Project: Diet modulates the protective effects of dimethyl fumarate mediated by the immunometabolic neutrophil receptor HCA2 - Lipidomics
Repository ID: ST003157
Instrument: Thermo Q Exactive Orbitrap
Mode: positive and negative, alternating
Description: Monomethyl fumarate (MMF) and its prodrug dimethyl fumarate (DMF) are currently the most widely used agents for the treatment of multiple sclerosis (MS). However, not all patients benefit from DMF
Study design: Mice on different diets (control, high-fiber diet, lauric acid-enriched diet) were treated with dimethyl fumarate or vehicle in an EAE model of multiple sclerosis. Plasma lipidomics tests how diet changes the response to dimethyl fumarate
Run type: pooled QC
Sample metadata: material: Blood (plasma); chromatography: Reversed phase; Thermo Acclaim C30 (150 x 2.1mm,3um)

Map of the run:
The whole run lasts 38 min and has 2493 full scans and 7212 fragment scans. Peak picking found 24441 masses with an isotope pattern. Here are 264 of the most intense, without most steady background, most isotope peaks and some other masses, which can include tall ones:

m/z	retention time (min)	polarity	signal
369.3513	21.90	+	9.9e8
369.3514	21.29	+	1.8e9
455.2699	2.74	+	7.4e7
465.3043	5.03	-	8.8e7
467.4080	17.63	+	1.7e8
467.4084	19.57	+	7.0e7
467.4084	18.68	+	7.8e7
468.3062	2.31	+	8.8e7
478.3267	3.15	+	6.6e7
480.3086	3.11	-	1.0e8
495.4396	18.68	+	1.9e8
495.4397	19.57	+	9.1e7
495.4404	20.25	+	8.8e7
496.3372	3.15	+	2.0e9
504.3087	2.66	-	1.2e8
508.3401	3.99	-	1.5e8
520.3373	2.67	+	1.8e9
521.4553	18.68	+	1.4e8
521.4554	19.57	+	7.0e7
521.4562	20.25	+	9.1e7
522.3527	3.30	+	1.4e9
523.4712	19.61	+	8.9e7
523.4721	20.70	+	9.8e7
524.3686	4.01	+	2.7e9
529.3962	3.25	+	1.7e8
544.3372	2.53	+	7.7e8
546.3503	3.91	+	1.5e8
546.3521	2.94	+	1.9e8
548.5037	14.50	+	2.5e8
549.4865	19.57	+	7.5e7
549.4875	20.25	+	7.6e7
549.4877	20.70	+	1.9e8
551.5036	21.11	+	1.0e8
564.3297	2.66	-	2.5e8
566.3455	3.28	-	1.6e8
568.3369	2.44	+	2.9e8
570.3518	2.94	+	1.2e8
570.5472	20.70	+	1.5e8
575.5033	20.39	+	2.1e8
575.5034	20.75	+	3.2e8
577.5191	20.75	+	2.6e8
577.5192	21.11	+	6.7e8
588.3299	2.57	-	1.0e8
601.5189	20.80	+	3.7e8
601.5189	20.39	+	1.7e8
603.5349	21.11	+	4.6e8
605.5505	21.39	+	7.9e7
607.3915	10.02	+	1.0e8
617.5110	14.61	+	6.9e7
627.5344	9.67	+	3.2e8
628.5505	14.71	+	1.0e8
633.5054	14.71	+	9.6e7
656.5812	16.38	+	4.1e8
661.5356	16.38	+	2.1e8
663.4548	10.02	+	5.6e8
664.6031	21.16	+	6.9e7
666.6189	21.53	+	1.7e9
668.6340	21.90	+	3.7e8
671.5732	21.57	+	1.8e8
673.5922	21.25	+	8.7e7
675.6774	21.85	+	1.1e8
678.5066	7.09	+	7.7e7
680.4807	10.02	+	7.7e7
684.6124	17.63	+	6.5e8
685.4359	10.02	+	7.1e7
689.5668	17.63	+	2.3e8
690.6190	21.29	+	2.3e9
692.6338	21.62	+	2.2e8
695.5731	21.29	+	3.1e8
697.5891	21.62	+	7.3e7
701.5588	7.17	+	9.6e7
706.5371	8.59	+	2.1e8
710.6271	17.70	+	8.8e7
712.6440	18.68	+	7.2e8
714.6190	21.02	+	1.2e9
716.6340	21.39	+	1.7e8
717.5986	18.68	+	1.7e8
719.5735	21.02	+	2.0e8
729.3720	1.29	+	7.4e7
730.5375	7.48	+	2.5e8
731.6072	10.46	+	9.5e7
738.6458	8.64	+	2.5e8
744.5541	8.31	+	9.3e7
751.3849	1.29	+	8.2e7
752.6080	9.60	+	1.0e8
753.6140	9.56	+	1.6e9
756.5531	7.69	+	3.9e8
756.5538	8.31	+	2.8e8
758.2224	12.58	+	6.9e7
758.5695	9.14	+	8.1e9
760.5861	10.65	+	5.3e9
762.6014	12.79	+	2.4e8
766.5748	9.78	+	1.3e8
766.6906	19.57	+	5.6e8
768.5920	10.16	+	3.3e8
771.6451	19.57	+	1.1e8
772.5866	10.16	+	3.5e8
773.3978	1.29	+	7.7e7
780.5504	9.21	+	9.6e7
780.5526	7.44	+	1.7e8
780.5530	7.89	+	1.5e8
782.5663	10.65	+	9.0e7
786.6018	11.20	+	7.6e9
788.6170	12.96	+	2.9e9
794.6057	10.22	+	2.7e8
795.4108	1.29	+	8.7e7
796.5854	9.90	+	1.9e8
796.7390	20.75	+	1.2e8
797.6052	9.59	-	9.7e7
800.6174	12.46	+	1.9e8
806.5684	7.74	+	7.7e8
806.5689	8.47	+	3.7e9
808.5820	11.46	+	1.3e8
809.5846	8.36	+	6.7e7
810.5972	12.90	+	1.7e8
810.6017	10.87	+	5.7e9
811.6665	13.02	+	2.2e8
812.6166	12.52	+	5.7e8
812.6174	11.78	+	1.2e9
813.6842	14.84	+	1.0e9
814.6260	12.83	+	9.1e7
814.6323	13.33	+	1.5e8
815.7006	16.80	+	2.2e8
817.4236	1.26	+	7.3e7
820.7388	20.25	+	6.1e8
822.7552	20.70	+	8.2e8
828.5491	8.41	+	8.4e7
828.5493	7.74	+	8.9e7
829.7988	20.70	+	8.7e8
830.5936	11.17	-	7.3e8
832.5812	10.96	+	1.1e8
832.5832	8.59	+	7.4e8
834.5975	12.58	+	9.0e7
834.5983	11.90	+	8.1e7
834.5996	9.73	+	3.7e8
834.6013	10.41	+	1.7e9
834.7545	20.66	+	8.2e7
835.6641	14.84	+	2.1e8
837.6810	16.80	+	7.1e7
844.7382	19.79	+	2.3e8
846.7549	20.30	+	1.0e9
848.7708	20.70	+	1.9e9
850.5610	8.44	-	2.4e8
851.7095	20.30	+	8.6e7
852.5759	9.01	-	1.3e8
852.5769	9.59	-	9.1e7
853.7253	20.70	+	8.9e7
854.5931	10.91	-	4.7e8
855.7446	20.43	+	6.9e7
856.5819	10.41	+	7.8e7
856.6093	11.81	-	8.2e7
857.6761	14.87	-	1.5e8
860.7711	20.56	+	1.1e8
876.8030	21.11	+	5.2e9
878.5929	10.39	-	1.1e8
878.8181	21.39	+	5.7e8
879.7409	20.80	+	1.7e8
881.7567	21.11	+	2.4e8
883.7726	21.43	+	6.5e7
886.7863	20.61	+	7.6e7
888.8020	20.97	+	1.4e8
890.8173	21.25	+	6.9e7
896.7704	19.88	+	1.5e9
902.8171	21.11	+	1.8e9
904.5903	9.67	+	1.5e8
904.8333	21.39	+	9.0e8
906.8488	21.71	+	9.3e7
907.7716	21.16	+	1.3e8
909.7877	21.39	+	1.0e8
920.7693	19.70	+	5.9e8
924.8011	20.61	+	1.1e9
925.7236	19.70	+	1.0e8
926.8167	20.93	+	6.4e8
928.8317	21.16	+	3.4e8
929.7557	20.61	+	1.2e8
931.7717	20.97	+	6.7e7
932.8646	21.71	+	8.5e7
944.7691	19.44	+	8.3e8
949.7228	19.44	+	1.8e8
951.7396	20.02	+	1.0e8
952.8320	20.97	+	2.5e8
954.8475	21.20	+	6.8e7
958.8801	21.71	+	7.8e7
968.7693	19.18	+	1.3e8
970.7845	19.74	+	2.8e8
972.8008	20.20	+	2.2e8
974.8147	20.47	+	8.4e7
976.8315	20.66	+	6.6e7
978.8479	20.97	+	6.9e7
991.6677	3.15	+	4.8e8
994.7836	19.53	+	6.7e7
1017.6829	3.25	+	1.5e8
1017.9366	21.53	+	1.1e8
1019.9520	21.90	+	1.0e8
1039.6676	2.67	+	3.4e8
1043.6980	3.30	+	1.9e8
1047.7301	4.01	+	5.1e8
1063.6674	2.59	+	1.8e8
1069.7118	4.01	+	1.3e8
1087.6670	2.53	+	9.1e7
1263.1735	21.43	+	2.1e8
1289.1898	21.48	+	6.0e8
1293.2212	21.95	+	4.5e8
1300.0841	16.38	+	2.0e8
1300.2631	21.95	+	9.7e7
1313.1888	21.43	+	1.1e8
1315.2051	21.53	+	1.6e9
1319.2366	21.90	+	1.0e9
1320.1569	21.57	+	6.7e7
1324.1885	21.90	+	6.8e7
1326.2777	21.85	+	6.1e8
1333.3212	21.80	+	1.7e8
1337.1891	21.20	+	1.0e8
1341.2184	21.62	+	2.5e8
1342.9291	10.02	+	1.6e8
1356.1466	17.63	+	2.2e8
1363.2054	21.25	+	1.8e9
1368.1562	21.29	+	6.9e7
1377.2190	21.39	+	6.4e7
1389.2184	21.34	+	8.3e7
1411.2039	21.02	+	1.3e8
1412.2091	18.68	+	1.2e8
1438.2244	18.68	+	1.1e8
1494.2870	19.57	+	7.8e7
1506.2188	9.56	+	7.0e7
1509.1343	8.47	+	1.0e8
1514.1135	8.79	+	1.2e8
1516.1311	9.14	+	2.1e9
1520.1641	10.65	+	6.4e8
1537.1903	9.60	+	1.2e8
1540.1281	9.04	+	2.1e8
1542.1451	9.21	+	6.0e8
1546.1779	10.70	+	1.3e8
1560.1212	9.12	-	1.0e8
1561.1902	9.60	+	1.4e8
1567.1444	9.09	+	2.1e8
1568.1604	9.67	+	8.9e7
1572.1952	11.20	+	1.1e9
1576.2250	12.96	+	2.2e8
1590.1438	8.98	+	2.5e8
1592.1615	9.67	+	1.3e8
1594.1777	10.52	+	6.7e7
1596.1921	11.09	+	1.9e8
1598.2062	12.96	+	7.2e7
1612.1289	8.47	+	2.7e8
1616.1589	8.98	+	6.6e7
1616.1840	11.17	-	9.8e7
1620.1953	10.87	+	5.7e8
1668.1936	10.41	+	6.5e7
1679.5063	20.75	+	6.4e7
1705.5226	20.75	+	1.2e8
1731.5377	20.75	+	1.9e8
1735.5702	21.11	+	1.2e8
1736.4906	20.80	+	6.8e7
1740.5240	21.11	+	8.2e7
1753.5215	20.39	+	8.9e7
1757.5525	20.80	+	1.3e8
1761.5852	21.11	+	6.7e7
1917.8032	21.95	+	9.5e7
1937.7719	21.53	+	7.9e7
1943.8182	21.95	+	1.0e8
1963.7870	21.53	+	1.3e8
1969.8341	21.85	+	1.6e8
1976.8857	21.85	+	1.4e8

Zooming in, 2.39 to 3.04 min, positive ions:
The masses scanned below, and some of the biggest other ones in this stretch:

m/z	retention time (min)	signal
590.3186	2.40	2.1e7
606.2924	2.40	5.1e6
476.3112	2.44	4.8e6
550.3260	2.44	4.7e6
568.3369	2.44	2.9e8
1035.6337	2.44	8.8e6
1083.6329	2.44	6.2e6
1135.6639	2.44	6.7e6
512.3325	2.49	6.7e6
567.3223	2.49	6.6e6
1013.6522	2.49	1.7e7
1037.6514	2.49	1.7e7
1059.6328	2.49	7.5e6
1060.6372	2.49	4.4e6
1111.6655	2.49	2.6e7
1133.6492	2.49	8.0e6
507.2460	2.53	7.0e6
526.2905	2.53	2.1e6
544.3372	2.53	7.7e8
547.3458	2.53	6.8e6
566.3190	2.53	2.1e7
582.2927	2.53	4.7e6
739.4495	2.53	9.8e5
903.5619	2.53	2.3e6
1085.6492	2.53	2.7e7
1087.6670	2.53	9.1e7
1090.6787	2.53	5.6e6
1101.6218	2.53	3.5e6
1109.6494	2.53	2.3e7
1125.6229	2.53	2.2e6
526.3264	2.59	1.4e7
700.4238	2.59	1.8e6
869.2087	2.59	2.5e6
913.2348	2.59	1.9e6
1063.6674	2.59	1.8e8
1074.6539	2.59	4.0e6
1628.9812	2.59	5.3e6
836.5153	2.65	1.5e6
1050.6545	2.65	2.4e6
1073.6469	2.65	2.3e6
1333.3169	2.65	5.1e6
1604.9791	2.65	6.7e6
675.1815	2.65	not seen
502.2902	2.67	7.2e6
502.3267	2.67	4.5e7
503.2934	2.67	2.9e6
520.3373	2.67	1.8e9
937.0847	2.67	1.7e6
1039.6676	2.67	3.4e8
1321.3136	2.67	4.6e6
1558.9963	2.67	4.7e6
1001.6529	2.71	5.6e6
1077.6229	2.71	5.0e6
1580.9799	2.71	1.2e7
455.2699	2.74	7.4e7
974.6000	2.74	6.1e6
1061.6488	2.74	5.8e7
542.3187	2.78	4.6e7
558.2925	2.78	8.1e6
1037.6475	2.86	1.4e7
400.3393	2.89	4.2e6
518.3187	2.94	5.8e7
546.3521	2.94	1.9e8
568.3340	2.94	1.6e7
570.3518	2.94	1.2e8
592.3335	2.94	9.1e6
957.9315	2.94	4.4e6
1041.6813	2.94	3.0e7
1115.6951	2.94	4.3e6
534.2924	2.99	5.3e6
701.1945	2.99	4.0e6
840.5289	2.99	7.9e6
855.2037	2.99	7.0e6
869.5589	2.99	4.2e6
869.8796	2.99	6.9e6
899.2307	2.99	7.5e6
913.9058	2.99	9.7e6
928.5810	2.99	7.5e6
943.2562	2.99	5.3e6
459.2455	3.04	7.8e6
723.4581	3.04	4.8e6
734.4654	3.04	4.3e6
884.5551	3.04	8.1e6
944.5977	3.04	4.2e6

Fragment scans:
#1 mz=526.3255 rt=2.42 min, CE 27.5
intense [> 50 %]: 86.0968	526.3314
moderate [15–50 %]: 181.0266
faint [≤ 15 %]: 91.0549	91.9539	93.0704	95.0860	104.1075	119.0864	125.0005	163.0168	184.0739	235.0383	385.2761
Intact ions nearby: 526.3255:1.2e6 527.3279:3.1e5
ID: Fragments with one fitting formula: 119.0864 C9H11+, 104.1075 C5H14NO+, 95.0860 C7H11+, 93.0704 C7H9+, 91.0549 C7H7+, 86.0968 C5H12N+. Tentative formulas, best first: C28H49NO6P+ 0.13.

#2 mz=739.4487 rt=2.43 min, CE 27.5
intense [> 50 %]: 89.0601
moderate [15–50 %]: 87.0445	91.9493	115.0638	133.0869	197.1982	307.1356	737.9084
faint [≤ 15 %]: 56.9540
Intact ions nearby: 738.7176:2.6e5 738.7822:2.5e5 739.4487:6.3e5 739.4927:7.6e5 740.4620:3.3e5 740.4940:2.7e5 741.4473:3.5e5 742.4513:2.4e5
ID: Fragments with one fitting formula: 133.0869 C6H13O3+, 89.0601 C4H9O2+, 87.0445 C4H7O2+. The spectrum may be mixed.

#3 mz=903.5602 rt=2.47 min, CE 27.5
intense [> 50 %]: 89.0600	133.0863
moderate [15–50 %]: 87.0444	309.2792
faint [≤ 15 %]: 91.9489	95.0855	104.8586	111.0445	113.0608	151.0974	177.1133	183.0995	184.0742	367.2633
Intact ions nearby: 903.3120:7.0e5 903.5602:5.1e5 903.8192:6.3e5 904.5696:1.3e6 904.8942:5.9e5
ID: Fragments with one fitting formula: 113.0608 C6H9O2+, 95.0855 C7H11+, 89.0600 C4H9O2+, 87.0444 C4H7O2+. The spectrum may be mixed.

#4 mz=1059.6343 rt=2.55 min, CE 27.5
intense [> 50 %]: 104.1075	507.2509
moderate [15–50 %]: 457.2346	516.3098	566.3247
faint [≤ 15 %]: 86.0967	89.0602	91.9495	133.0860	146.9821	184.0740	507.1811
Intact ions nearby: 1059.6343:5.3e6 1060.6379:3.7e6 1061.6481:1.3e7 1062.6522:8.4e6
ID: Fragments with one fitting formula: 104.1075 C5H14NO+, 86.0967 C5H12N+.

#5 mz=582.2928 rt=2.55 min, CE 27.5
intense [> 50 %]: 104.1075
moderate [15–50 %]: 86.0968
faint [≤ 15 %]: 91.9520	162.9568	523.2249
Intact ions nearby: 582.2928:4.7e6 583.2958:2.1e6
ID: Fragments with one fitting formula: 104.1075 C5H14NO+, 86.0968 C5H12N+.

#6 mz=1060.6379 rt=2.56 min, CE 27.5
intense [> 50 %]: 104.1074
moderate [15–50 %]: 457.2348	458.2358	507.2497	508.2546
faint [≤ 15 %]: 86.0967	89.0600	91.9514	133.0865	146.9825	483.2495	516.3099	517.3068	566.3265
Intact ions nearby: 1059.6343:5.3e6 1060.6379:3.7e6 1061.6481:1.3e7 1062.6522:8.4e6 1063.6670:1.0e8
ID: Fragments with one fitting formula: 104.1074 C5H14NO+, 89.0600 C4H9O2+, 86.0967 C5H12N+.

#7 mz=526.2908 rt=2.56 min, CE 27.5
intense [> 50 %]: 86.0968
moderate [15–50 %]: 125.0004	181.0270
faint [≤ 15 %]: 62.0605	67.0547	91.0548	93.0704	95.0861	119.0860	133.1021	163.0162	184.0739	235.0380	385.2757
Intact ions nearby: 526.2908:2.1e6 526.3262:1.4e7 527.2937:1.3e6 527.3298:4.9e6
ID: Tentative composition C27H45NO7P+. Likely class: Glycerophospholipids. The spectrum may be mixed.
Peaks: m/z 385.2757 C25H37O3+ (C2H8NO4P lost); m/z 235.0380 C8H12O6P+; m/z 184.0739 C5H15NO4P+; m/z 181.0270 C5H10O5P+; m/z 163.0162 C5H8O4P+; m/z 133.1021 C10H13+; m/z 125.0004 C2H6O4P+; m/z 119.0860 C9H11+; m/z 95.0861 C7H11+; m/z 91.0548 C7H7+; m/z 86.0968 C5H12N+; m/z 67.0547 C5H7+; m/z 62.0605 C2H8NO+

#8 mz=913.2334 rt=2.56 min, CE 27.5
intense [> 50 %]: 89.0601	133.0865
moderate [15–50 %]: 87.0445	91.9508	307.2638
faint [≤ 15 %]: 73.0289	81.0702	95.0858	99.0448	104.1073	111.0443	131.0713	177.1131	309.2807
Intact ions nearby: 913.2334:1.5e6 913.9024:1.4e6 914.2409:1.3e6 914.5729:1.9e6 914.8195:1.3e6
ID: Fragments with one fitting formula: 131.0713 C6H11O3+, 104.1073 C5H14NO+, 95.0858 C7H11+, 89.0601 C4H9O2+, 87.0445 C4H7O2+, 81.0702 C6H9+, 73.0289 C3H5O2+.

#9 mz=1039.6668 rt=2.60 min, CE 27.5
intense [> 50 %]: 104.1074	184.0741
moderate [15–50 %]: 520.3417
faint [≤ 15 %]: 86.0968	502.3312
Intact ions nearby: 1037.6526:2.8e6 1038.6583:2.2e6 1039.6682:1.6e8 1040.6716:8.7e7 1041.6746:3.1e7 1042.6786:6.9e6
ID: Tentative composition C52H101N2O14P2+.
Peaks: m/z 184.0741 C5H15NO4P+; m/z 104.1074 C5H14NO+; m/z 86.0968 C5H12N+

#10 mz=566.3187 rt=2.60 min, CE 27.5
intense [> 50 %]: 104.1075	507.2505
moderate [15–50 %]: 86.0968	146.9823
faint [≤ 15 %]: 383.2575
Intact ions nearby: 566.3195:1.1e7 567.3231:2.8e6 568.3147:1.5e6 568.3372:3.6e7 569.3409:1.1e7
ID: A weak lead: LPC 20:4, C28H50NO7P, [M+Na]+.
Peaks: m/z 507.2505 C25H41NaO7P+ (C3H9N lost); m/z 146.9823 C2H5NaO4P+; m/z 104.1075 C5H14NO+; m/z 86.0968 C5H12N+

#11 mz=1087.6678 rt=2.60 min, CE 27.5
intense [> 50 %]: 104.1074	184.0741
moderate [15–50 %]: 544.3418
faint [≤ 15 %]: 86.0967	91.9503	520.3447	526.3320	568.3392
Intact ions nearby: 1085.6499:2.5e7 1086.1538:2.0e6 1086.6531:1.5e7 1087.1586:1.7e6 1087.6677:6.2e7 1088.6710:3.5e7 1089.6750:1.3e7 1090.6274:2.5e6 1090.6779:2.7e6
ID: Comes out with scan 10, and the two masses fit one molecule, C28H50NO7P, as [M+Na]+ there and [2M+H]+ here. The ion is then C56H101N2O14P2+.
Peaks: m/z 184.0741 C5H15NO4P+; m/z 104.1074 C5H14NO+; m/z 86.0967 C5H12N+

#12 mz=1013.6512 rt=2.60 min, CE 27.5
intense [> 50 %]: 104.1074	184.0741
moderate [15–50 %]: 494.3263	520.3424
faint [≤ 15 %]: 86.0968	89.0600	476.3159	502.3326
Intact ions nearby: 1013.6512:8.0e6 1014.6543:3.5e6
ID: Fragments with one fitting formula: 104.1074 C5H14NO+, 86.0968 C5H12N+.

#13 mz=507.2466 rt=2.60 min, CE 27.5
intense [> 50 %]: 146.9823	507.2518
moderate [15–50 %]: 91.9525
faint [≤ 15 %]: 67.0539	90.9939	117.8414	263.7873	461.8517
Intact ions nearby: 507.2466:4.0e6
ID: Tentative composition C25H41NaO7P+. This ion alone may not settle the call.
Peaks: m/z 507.2518 C25H41NaO7P+ (precursor); m/z 146.9823 C2H5NaO4P+; m/z 67.0539 C5H7+

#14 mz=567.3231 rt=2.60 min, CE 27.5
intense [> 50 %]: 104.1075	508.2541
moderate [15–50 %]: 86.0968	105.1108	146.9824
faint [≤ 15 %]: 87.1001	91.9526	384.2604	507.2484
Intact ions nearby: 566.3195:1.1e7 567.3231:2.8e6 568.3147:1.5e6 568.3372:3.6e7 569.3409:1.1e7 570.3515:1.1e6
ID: Mass differences fit C3H9N to 508.2541. Fragments with one fitting formula: 104.1075 C5H14NO+, 86.0968 C5H12N+.

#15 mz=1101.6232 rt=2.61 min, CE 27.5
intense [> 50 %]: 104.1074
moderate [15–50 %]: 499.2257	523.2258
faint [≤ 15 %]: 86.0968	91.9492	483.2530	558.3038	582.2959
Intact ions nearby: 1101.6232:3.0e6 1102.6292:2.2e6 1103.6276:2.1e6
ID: Fragments with one fitting formula: 104.1074 C5H14NO+, 86.0968 C5H12N+.

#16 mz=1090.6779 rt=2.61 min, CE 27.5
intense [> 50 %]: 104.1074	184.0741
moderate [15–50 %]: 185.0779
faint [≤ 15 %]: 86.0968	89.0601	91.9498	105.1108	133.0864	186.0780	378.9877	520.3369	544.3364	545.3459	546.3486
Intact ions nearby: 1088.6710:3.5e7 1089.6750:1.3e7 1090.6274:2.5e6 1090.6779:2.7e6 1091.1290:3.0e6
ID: Fragments with one fitting formula: 104.1074 C5H14NO+, 89.0601 C4H9O2+, 86.0968 C5H12N+. The spectrum may be mixed.

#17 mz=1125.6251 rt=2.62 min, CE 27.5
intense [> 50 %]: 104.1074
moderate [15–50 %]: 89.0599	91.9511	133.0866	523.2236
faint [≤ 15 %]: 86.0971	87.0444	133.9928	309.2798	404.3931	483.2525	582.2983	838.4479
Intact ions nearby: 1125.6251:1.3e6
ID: Appears at about the same time as scan 10, and together they fit one molecule, C28H50NO7P, as [M+Na]+ there and [2M+K]+ here. From this scan alone: Fragments with one fitting formula: 104.1074 C5H14NO+, 89.0599 C4H9O2+, 87.0444 C4H7O2+, 86.0971 C5H12N+.

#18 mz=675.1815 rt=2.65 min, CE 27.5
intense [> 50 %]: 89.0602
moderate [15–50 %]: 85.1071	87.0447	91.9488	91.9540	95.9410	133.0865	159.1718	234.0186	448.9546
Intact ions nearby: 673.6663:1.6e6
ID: Fragments with one fitting formula: 89.0602 C4H9O2+, 87.0447 C4H7O2+.

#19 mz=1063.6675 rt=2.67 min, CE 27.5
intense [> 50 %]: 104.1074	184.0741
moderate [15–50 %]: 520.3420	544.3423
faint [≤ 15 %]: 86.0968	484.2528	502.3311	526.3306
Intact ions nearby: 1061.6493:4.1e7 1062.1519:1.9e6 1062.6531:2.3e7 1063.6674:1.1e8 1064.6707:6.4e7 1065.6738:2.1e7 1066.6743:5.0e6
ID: Fragments with one fitting formula: 104.1074 C5H14NO+, 86.0968 C5H12N+.

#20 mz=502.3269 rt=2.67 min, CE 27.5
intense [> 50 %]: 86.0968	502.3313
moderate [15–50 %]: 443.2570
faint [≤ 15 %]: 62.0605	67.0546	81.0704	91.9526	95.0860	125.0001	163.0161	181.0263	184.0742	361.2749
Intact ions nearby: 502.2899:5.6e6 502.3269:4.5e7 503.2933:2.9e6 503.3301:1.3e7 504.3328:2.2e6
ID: Likely formula C26H48NO6P ([M+H]+, ion C26H49NO6P+).
Peaks: m/z 502.3313 C26H49NO6P+ (precursor); m/z 443.2570 C23H40O6P+ (C3H9N lost); m/z 361.2749 C23H37O3+; m/z 184.0742 C5H15NO4P+; m/z 181.0263 C5H10O5P+; m/z 163.0161 C5H8O4P+; m/z 125.0001 C2H6O4P+; m/z 95.0860 C7H11+; m/z 86.0968 C5H12N+; m/z 67.0546 C5H7+; m/z 62.0605 C2H8NO+

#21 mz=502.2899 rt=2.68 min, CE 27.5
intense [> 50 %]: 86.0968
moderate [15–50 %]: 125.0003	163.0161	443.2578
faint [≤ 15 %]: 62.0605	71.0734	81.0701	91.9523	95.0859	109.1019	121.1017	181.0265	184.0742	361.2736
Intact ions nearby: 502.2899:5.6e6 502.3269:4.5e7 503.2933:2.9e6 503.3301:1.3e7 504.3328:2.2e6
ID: Tentative composition C25H45NO7P+. The spectrum may be mixed.
Peaks: m/z 443.2578 C23H40O6P+ (C2H5NO lost); m/z 361.2736 C23H37O3+ (C2H8NO4P lost); m/z 184.0742 C5H15NO4P+; m/z 181.0265 C5H10O5P+; m/z 163.0161 C5H8O4P+; m/z 125.0003 C2H6O4P+; m/z 95.0859 C7H11+; m/z 86.0968 C5H12N+; m/z 81.0701 C6H9+; m/z 62.0605 C2H8NO+

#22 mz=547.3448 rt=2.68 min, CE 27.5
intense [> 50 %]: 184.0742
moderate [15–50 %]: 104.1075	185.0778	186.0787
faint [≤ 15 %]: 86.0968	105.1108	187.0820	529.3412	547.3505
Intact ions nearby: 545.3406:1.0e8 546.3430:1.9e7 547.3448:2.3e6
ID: Fragments with one fitting formula: 104.1075 C5H14NO+, 86.0968 C5H12N+.

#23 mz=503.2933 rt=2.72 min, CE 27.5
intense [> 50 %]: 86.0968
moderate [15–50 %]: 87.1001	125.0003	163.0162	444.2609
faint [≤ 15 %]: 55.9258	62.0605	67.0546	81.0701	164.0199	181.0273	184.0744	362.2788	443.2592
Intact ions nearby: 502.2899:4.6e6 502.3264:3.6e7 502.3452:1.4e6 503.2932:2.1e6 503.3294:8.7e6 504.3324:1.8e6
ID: Tentative composition C25H45NO7P+. What was isolated is the M+1 isotope of that ion. The spectrum may be mixed.

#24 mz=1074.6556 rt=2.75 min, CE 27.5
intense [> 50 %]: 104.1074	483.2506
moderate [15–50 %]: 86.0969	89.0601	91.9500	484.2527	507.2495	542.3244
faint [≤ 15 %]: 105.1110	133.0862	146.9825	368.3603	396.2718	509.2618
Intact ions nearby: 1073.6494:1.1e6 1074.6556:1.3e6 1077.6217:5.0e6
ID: Fragments with one fitting formula: 104.1074 C5H14NO+, 89.0601 C4H9O2+, 86.0969 C5H12N+.

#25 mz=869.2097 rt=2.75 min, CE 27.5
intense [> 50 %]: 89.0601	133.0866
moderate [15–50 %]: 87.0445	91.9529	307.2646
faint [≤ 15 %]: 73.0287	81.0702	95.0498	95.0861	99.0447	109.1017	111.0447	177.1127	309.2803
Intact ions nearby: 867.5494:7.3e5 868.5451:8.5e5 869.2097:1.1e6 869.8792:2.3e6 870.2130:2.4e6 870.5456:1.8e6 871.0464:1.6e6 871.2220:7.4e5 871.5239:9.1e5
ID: Fragments with one fitting formula: 109.1017 C8H13+, 95.0861 C7H11+, 89.0601 C4H9O2+, 87.0445 C4H7O2+, 81.0702 C6H9+, 73.0287 C3H5O2+.

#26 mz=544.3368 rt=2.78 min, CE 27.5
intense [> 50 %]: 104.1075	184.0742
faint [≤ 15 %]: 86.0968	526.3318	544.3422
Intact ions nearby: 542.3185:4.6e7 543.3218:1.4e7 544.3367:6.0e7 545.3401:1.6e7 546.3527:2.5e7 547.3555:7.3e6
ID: Elutes with scan 10, and together they fit one molecule, C28H50NO7P, as [M+Na]+ there and [M+H]+ here. lysophosphatidylcholine; LPC 20:4; C28H50NO7P; [M+H]+.
Peaks: m/z 544.3422 C28H51NO7P+ (precursor); m/z 526.3318 C28H49NO6P+ (H2O lost); m/z 184.0742 C5H15NO4P+; m/z 104.1075 C5H14NO+; m/z 86.0968 C5H12N+

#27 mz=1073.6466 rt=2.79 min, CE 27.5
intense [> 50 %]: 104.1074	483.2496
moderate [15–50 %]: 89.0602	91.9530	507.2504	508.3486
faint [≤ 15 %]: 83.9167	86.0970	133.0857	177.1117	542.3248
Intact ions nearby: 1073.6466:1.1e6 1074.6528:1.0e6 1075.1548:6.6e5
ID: Fragments with one fitting formula: 104.1074 C5H14NO+, 89.0602 C4H9O2+, 86.0970 C5H12N+.

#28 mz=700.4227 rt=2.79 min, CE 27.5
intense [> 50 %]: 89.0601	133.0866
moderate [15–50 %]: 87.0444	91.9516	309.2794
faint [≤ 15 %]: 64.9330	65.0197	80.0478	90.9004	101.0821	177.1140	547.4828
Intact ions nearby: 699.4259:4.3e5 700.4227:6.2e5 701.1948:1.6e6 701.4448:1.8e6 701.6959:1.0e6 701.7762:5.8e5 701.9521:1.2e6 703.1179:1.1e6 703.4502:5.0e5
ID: Fragments with one fitting formula: 101.0821 C3H9N4+, 89.0601 C4H9O2+, 87.0444 C4H7O2+.

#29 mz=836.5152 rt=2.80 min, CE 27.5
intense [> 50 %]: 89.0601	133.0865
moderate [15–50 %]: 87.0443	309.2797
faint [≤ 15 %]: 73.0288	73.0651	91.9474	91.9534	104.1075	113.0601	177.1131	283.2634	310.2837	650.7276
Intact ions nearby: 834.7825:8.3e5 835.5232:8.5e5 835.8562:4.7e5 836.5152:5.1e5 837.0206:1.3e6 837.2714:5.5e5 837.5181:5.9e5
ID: Fragments with one fitting formula: 104.1075 C5H14NO+, 89.0601 C4H9O2+, 87.0443 C4H7O2+, 73.0288 C3H5O2+.

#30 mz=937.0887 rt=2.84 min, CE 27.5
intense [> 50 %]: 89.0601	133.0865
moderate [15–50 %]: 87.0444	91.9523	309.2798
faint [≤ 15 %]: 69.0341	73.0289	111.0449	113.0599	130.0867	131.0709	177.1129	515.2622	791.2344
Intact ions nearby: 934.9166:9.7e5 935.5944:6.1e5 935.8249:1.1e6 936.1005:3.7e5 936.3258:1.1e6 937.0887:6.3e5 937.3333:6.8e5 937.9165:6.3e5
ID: Fragments with one fitting formula: 89.0601 C4H9O2+, 87.0444 C4H7O2+, 73.0289 C3H5O2+. The spectrum may be mixed.

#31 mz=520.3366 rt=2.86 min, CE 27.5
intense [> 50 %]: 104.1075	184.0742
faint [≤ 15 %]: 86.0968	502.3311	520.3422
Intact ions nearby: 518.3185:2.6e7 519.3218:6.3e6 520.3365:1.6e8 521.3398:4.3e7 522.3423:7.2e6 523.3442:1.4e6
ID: C26H50NO7P, seen as [M+H]+: LPC 18:2.
Peaks: m/z 520.3422 C26H51NO7P+ (precursor); m/z 502.3311 C26H49NO6P+ (H2O lost); m/z 184.0742 C5H15NO4P+; m/z 104.1075 C5H14NO+; m/z 86.0968 C5H12N+

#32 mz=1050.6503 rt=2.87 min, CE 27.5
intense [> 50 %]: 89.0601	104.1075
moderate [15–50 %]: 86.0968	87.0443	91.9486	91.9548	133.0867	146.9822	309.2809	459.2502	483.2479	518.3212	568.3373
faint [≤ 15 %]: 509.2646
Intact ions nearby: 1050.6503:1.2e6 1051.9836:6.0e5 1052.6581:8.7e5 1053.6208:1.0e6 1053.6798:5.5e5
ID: Fragments with one fitting formula: 104.1075 C5H14NO+, 89.0601 C4H9O2+, 87.0443 C4H7O2+, 86.0968 C5H12N+.

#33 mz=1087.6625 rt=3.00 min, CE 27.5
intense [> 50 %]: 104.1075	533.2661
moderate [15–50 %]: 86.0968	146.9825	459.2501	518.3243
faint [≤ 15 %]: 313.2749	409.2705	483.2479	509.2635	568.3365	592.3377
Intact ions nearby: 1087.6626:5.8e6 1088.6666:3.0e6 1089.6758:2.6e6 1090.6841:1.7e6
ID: This mass peaks at the same time as that of scan 26, and the two masses fit one molecule, C28H50NO7P, as [M+H]+ there and [2M+H]+ here. Without that clue: Fragments with one fitting formula: 104.1075 C5H14NO+, 86.0968 C5H12N+.

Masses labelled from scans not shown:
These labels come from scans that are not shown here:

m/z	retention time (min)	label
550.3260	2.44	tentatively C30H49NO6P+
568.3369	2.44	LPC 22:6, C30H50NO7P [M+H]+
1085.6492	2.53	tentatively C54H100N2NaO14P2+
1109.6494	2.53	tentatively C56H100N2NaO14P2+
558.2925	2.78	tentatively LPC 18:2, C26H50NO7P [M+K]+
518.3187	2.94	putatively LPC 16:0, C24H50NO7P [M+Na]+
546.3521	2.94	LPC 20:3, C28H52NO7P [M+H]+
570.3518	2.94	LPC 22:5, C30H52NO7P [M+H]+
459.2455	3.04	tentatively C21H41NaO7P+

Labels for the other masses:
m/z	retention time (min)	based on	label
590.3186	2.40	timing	probably [M+Na]+ of the molecule that gives 568.3369 (LPC 22:6)
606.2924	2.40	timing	probably [M+K]+ of the molecule that gives 568.3369 (LPC 22:6)
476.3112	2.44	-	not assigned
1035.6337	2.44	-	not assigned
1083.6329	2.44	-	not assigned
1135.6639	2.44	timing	probably [2M+H]+ of the molecule that gives 568.3369 (LPC 22:6)
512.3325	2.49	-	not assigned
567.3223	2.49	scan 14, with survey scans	probably an isotope peak of 566.3190
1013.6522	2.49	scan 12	not assigned
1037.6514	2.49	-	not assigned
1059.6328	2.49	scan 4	not assigned
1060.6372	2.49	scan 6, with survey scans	probably an isotope peak of 1059.6328
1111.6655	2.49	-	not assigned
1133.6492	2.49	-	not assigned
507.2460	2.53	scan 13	tentatively C25H41NaO7P+
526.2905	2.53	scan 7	tentatively C27H45NO7P+ (the spectrum may be mixed)
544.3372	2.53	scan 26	LPC 20:4, C28H50NO7P [M+H]+
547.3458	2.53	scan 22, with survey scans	probably an isotope peak of 544.3372
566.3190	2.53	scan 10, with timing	probably [M+Na]+ of the molecule that gives 544.3372 (LPC 20:4)
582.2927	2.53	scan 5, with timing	probably [M+K]+ of the molecule that gives 544.3372 (LPC 20:4)
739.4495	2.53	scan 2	not assigned
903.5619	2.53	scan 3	not assigned
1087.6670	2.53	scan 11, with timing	probably [2M+H]+ of the molecule that gives 544.3372 (LPC 20:4)
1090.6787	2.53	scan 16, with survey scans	probably an isotope peak of 1087.6670
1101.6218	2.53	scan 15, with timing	probably [M+K]+ of the molecule that gives 1085.6492 (tentatively C54H100N2O14P2)
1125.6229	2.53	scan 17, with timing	probably [M+K]+ of the molecule that gives 1109.6494 (tentatively C56H100N2O14P2)
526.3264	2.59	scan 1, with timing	probably [M+H-H2O]+ of the molecule that gives 544.3372 (LPC 20:4)
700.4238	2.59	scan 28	not assigned
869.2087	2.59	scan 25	not assigned
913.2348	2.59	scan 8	not assigned
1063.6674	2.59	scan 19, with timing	probably [M+H]+ of the molecule that gives 1085.6492 (tentatively C54H100N2O14P2)
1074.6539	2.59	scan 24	not assigned
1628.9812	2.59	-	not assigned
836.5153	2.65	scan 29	not assigned
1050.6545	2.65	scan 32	not assigned
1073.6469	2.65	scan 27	not assigned
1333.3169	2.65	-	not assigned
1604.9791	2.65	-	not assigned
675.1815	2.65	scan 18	not assigned
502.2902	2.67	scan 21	tentatively C25H45NO7P+ (the spectrum may be mixed)
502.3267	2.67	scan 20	probably C26H48NO6P [M+H]+
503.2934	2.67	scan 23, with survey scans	probably an isotope peak of 502.2902
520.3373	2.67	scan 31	putatively LPC 18:2, C26H50NO7P [M+H]+
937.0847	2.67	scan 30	not assigned
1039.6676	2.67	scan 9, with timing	probably [2M+H]+ of the molecule that gives 520.3373 (putatively LPC 18:2)
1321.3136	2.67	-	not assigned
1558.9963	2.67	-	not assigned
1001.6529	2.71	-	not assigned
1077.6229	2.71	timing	probably [2M+K]+ of the molecule that gives 520.3373 (putatively LPC 18:2)
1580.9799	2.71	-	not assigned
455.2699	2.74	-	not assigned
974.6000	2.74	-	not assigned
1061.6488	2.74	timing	probably [2M+Na]+ of the molecule that gives 520.3373 (putatively LPC 18:2)
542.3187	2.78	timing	probably [M+Na]+ of the molecule that gives 558.2925 (tentatively LPC 18:2)
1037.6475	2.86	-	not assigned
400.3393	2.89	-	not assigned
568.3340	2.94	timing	probably [M+Na]+ of the molecule that gives 546.3521 (LPC 20:3)
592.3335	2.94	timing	probably [M+Na]+ of the molecule that gives 570.3518 (LPC 22:5)
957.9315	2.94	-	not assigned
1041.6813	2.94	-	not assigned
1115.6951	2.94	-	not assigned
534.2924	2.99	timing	probably [M+K]+ of the molecule that gives 518.3187 (putatively LPC 16:0)
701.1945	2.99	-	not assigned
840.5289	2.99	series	probably a PEG-type polymer or detergent, one of a series with steps of C2H4O
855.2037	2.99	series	probably a PEG-type polymer or detergent, one of a series with steps of C2H4O
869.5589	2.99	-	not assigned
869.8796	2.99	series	probably a PEG-type polymer or detergent, one of a series with steps of C2H4O
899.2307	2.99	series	probably a PEG-type polymer or detergent, one of a series with steps of C2H4O
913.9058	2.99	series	probably a PEG-type polymer or detergent, one of a series with steps of C2H4O
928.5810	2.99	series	probably a PEG-type polymer or detergent, one of a series with steps of C2H4O
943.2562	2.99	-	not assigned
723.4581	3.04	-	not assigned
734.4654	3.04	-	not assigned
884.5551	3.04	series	probably a PEG-type polymer or detergent, one of a series with steps of C2H4O
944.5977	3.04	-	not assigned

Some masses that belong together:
- At 2.44 min, 4 masses probably come from one molecule, LPC 22:6 (C30H50NO7P): 568.3369 [M+H]+, 590.3186 [M+Na]+, 606.2924 [M+K]+ and 1135.6639 [2M+H]+.
- At 2.53 min, 5 masses probably come from one molecule, LPC 20:4 (C28H50NO7P): 544.3372 [M+H]+, 566.3190 [M+Na]+, 582.2927 [M+K]+, 526.3264 [M+H-H2O]+ and 1087.6670 [2M+H]+.
- At 2.53 min, 3 masses probably come from one molecule, C54H100N2O14P2: 1085.6492 [M+Na]+, 1063.6674 [M+H]+ and 1101.6218 [M+K]+.
- At 2.53 min, 2 masses probably come from one molecule, C56H100N2O14P2: 1109.6494 [M+Na]+ and 1125.6229 [M+K]+.
- At 2.67 min, 4 masses probably come from one molecule, putatively LPC 18:2 (C26H50NO7P): 520.3373 [M+H]+, 1039.6676 [2M+H]+, 1061.6488 [2M+Na]+ and 1077.6229 [2M+K]+.
- At 2.78 min, 2 masses probably come from one molecule, tentatively LPC 18:2 (C26H50NO7P): 558.2925 [M+K]+ and 542.3187 [M+Na]+.
- At 2.94 min, 2 masses probably come from one molecule, LPC 20:3 (C28H52NO7P): 546.3521 [M+H]+ and 568.3340 [M+Na]+.
- At 2.94 min, 2 masses probably come from one molecule, LPC 22:5 (C30H52NO7P): 570.3518 [M+H]+ and 592.3335 [M+Na]+.
- At 2.94 min, 2 masses probably come from one molecule, putatively LPC 16:0 (C24H50NO7P): 518.3187 [M+Na]+ and 534.2924 [M+K]+.